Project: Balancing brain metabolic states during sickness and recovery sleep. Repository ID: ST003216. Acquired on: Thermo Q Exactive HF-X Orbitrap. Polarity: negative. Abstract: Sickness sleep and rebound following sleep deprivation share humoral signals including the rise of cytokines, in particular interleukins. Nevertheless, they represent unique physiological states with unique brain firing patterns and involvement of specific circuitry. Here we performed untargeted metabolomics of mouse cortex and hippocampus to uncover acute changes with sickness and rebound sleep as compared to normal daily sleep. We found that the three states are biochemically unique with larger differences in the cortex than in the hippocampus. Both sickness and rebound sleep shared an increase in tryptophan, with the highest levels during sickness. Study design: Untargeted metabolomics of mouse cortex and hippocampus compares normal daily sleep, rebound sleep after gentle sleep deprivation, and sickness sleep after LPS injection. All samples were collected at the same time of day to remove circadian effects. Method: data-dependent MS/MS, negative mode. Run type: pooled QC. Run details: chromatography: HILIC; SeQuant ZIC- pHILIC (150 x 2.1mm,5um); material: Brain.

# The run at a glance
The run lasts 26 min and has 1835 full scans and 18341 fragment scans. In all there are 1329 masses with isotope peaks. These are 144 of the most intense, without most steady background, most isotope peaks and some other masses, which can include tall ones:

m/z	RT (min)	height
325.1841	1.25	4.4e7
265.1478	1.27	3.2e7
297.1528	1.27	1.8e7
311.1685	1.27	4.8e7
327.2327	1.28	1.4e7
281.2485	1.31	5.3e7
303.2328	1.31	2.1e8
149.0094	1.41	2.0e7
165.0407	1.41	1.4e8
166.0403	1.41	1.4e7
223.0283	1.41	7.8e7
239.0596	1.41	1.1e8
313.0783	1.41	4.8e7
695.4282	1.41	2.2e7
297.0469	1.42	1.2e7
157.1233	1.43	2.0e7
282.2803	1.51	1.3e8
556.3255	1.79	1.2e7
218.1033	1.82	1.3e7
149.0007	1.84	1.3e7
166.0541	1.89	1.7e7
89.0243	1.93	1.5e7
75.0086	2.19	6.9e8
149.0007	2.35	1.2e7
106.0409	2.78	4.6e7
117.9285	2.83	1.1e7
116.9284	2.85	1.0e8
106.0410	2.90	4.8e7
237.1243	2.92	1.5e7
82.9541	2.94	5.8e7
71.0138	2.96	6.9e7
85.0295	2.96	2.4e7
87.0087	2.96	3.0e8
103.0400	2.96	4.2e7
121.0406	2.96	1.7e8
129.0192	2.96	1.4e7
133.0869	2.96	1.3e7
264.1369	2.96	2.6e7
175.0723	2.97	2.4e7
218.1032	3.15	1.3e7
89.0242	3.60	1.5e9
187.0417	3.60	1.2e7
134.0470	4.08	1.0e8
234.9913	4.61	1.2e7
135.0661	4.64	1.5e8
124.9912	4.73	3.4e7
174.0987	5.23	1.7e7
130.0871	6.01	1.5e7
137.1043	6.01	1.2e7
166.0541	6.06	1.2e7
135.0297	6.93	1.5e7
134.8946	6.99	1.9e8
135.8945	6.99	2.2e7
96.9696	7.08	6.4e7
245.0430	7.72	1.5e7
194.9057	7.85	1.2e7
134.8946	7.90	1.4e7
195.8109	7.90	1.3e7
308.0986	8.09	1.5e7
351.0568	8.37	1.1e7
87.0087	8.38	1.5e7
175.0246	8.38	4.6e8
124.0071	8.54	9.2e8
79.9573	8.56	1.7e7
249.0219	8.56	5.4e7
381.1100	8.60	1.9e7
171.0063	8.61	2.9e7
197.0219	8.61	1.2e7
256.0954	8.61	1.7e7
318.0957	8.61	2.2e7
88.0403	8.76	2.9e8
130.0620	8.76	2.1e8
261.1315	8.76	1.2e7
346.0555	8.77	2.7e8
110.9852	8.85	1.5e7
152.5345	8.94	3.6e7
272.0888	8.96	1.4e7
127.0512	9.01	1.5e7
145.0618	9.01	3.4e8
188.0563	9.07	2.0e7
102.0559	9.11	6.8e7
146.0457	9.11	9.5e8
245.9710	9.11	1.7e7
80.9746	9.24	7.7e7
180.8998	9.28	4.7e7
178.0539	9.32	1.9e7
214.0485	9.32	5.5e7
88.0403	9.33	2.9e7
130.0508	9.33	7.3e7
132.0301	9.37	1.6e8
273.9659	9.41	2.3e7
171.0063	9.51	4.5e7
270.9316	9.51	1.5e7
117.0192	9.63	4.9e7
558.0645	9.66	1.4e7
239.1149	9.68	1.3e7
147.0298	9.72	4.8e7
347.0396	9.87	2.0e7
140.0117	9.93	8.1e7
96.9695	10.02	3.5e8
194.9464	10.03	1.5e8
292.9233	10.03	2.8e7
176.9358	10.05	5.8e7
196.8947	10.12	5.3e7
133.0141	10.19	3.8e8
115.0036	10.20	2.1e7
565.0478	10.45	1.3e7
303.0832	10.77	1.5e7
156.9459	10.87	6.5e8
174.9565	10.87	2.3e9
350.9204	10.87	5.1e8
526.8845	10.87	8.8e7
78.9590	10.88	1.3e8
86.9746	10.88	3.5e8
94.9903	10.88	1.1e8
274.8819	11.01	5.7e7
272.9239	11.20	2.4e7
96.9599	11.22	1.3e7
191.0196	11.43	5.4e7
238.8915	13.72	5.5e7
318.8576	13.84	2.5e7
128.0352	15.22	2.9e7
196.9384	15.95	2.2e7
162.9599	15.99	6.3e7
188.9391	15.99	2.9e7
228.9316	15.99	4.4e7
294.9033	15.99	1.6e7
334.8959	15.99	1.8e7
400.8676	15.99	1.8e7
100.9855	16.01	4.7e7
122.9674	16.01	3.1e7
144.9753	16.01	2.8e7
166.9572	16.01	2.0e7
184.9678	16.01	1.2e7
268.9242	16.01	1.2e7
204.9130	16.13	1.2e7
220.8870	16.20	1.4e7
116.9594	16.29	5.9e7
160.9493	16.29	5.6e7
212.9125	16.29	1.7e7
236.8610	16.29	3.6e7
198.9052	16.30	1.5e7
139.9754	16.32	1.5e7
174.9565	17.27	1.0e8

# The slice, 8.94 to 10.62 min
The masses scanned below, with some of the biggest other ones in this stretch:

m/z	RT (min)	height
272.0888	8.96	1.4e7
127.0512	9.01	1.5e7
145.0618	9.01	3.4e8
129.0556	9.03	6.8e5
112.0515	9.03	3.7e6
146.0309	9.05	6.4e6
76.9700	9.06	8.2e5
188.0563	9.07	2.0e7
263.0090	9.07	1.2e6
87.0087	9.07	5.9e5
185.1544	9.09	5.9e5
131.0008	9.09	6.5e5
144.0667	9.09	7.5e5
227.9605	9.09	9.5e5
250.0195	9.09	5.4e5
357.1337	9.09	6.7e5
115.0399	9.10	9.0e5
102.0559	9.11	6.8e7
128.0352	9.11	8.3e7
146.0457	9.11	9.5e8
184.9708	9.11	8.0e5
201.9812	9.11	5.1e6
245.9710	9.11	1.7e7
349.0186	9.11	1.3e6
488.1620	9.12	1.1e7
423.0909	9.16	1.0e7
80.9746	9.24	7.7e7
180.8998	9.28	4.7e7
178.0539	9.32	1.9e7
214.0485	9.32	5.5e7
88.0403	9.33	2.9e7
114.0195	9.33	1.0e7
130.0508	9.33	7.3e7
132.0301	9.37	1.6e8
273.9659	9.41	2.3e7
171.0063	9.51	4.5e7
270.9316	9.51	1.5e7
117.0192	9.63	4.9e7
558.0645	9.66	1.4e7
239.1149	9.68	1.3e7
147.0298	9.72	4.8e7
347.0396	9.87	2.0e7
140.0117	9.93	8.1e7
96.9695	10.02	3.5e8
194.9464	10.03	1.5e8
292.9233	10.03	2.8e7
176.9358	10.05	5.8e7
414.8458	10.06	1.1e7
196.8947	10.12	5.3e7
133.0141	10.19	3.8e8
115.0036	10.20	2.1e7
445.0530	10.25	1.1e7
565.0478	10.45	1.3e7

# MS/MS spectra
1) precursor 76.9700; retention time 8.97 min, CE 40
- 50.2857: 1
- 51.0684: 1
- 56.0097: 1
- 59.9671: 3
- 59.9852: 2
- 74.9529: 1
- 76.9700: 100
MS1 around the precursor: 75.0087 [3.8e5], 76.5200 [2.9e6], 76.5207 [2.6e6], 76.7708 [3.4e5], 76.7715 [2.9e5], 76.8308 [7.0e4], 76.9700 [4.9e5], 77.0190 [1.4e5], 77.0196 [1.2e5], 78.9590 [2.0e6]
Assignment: Likely inorganic or metal-containing ion. The spectrum may be mixed.

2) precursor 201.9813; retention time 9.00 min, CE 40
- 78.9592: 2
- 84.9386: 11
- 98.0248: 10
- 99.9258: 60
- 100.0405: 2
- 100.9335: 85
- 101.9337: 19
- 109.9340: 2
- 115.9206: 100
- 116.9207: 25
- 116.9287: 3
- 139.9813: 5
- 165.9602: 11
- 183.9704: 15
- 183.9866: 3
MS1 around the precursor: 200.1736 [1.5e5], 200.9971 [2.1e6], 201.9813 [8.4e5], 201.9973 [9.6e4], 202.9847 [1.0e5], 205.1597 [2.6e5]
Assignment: Likely inorganic or metal-containing ion.

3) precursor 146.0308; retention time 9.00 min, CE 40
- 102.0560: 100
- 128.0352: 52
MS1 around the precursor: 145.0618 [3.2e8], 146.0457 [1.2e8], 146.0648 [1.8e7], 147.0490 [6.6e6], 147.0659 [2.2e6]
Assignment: Unassigned. The spectrum may be mixed.

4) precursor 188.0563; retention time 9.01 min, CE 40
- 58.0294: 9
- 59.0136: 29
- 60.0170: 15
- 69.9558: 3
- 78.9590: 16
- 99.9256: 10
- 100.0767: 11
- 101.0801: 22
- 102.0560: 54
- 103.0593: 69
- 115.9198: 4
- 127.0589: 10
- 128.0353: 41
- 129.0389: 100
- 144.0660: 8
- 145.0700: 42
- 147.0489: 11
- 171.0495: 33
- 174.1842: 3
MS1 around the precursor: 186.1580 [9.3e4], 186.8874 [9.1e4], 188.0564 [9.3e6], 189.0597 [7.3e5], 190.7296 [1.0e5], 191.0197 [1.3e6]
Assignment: Composition C7H10NO5-; not identified further. Some main peaks are unassigned, so the spectrum may be mixed.

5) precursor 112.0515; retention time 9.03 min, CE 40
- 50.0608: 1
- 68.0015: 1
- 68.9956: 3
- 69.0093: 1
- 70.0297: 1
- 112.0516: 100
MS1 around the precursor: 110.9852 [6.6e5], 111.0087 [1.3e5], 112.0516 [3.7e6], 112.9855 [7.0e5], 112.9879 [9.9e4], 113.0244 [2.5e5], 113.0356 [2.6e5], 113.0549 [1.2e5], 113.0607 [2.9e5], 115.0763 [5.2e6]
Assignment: Composition C4H6N3O-; not identified further.

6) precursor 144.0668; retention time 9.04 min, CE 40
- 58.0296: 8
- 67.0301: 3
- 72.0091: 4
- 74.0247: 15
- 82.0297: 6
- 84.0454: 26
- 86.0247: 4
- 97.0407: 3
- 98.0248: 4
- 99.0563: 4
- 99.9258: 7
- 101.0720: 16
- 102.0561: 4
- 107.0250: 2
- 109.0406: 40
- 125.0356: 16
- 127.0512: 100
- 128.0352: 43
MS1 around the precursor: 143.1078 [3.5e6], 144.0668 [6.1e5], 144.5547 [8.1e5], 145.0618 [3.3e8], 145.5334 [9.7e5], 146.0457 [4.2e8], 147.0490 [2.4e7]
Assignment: By mass alone: 128.0352 C5H6NO3-, 84.0454 C4H6NO-, 82.0297 C4H4NO-, 74.0247 C2H4NO2-, 58.0296 C2H4NO-. Possible markers: 74.0247 (glycinate). The spectrum may be mixed.

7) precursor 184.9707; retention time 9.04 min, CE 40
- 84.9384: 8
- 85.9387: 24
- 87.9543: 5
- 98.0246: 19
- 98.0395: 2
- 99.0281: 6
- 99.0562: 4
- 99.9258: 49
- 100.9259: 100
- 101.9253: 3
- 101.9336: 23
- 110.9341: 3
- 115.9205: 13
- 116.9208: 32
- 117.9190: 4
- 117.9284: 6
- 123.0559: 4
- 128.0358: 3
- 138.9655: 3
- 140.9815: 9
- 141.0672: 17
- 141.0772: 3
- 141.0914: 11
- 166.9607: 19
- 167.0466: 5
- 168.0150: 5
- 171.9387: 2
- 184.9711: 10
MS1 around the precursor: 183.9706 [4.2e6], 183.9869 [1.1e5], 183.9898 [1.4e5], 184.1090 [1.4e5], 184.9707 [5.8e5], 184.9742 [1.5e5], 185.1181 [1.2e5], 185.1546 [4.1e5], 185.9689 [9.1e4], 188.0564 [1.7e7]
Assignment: Likely inorganic or metal-containing ion. The spectrum may be mixed.

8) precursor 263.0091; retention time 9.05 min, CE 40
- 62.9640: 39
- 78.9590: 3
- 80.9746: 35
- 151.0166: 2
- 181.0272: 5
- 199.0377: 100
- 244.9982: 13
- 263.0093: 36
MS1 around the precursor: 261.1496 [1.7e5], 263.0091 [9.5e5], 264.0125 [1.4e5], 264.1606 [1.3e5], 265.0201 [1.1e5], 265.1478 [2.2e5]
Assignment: Ion formula probably C5H13O8P2-.

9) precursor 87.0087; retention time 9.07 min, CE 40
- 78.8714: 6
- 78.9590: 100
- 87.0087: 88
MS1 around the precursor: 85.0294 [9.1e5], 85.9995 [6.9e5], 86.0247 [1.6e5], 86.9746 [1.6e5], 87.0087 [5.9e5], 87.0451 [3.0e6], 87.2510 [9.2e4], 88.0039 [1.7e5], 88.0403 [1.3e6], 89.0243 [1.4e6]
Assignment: Composition C3H3O3-; not identified further. A better scan would help confirm this. The spectrum may be mixed.

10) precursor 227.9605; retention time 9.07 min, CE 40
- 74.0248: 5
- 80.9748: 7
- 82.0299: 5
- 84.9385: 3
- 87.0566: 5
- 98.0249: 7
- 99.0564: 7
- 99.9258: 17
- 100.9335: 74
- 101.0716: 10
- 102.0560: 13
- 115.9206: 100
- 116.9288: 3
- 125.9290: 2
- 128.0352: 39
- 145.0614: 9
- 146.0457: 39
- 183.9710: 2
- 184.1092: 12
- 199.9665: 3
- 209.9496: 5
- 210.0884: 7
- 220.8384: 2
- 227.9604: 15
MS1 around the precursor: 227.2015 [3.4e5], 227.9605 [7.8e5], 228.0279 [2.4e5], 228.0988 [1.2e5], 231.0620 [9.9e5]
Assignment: Likely metal adduct ion.

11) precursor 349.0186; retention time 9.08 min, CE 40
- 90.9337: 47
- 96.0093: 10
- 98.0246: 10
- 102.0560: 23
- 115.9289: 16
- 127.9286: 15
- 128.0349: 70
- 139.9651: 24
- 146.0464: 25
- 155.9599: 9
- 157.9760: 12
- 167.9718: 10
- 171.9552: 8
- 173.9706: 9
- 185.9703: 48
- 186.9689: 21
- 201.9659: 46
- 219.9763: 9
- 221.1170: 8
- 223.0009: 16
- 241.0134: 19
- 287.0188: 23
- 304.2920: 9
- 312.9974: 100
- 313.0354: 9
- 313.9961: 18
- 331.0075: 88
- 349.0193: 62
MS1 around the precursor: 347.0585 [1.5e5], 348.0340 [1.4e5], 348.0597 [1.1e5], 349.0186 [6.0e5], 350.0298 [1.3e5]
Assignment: Losses from the precursor: H2O to 331.0075, 2 H2O to 312.9974. By mass alone: 128.0349 C5H6NO3-, 102.0560 C4H8NO2-, 98.0246 C4H4NO2-, 96.0093 C4H2NO2-. Formula candidates: C9H10N4O9P-, score 0.20.

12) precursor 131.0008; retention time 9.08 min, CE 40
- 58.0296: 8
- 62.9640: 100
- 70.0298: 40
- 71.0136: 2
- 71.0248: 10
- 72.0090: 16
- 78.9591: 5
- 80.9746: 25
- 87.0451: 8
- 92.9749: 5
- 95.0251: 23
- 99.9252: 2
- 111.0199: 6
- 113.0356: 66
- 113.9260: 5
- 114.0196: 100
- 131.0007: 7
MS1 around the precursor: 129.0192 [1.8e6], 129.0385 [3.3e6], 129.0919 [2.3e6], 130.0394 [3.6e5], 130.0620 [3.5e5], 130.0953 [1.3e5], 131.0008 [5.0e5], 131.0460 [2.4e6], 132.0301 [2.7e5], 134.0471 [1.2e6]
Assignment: By mass alone: 95.0251 C4H3N2O-, 71.0248 C2H3N2O-, 70.0298 C3H4NO-. The spectrum may be mixed.

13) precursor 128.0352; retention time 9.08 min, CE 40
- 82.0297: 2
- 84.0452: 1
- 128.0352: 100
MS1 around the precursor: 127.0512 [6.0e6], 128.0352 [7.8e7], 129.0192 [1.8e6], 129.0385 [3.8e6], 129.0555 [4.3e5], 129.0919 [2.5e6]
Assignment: Composition C5H6NO3-; not identified further. Class: Carboxylic acids and derivatives.
Peak formulas, by exact mass: 82.0297 C4H4NO- (loss of CH2O2); 84.0452 C4H6NO- (loss of CO2); 128.0352 C5H6NO3- precursor

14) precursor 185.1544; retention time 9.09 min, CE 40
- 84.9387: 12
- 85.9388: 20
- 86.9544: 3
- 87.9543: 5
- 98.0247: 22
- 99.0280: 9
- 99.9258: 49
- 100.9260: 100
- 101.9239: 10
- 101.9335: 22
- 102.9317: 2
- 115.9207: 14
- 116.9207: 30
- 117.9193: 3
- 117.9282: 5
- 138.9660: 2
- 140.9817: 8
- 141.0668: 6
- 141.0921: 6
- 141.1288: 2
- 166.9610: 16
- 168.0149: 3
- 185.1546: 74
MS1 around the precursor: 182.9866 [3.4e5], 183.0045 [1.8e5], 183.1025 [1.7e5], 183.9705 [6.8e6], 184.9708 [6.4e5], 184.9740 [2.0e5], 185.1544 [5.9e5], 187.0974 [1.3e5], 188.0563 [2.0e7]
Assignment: Ion formula probably C11H21O2-. Some main peaks are unassigned, so the spectrum may be mixed. The spectrum may be mixed.

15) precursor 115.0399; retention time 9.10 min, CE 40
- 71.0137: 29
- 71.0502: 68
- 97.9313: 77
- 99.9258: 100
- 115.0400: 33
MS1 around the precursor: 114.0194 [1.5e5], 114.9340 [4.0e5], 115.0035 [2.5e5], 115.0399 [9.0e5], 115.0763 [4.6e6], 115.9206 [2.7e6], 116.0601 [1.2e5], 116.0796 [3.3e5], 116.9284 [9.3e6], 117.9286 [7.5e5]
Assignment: Ion C5H7O3-, likely [M-H]- of C5H8O3; structure open. The spectrum may be mixed.

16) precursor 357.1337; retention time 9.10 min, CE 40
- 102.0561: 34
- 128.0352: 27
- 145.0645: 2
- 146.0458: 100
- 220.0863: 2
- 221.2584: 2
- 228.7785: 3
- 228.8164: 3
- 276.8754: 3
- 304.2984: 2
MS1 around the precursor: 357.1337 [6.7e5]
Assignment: By mass alone: 146.0458 C5H8NO4-, 128.0352 C5H6NO3-, 102.0561 C4H8NO2-. Formula candidates: C12H25N2O8S-, score 0.28.

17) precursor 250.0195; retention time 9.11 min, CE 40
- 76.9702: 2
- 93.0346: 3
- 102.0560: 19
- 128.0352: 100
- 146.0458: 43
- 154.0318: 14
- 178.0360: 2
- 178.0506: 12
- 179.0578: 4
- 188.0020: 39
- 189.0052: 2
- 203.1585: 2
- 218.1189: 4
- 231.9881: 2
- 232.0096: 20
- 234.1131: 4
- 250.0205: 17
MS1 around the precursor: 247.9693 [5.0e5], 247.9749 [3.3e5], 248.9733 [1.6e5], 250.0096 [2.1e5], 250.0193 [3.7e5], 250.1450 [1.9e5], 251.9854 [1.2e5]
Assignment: By mass alone: 146.0458 C5H8NO4-. The spectrum may be mixed.

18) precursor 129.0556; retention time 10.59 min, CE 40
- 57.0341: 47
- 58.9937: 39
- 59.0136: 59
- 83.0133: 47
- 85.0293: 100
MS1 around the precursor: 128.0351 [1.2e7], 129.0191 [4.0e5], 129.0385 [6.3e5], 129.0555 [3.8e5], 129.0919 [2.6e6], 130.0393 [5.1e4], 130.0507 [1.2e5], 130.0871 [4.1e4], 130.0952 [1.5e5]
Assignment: Composition C6H9O3-; not identified further.
Peak formulas, by exact mass: 57.0341 C3H5O- (loss of C3H4O2); 59.0136 C2H3O2- (loss of C4H6O); 83.0133 C4H3O2- (loss of C2H6O); 85.0293 C4H5O2- (loss of C2H4O)

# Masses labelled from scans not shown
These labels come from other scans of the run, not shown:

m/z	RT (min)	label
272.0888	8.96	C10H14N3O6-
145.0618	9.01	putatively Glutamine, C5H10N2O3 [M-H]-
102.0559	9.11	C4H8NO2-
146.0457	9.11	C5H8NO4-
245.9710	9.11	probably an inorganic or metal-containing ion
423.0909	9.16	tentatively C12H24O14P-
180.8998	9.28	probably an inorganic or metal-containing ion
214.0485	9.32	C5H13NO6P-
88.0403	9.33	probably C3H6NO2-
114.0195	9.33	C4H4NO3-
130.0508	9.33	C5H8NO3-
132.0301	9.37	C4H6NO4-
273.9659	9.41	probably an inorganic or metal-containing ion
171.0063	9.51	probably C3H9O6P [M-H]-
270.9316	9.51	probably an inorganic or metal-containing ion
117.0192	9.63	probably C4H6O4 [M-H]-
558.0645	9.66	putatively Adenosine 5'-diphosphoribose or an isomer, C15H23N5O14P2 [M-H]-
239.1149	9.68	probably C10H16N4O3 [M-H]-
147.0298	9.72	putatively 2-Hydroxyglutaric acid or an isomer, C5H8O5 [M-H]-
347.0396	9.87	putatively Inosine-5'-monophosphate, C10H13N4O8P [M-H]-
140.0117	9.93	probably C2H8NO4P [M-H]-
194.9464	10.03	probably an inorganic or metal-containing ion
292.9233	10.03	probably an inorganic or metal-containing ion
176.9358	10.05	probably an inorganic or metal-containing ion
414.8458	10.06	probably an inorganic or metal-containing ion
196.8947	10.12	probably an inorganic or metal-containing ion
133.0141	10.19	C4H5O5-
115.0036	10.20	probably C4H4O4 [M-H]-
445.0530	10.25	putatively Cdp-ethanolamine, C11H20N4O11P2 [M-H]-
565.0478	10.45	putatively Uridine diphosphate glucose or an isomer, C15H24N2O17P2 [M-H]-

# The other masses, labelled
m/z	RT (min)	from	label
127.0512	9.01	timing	probably [M-H-H2O]- of the molecule that gives 145.0618 (putatively Glutamine)
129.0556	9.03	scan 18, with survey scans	probably an isotope peak of 127.0512, and not the ion that its scan alone suggests
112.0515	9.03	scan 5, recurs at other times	probably C4H6N3O- (perhaps background, or a peak's tail)
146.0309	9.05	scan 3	unlabelled
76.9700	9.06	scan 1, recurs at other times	probably an inorganic or metal-containing ion (perhaps background, or a peak's tail)
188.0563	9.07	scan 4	probably C7H10NO5- (the spectrum may be mixed)
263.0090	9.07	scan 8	tentatively C5H13O8P2-
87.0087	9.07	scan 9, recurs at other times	probably C3H3O3- (the spectrum may be mixed) (perhaps background, or a peak's tail)
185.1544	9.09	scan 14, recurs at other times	tentatively C11H21O2- (the spectrum may be mixed) (perhaps background, or a peak's tail)
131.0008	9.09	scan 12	unlabelled
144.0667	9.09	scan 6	unlabelled
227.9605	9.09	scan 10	probably a metal adduct ion
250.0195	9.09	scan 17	unlabelled
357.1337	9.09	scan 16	unlabelled
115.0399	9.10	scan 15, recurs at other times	probably C5H8O3 [M-H]- (the spectrum may be mixed) (perhaps background, or a peak's tail)
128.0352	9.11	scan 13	C5H6NO3-
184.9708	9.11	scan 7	probably an inorganic or metal-containing ion
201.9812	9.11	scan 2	probably an inorganic or metal-containing ion
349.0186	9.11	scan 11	unlabelled
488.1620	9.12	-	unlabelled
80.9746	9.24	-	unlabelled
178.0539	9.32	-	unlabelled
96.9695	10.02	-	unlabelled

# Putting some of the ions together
- At 9.01 min, 2 masses probably come from one molecule, putatively Glutamine (C5H10N2O3): 145.0618 [M-H]- and 127.0512 [M-H-H2O]-.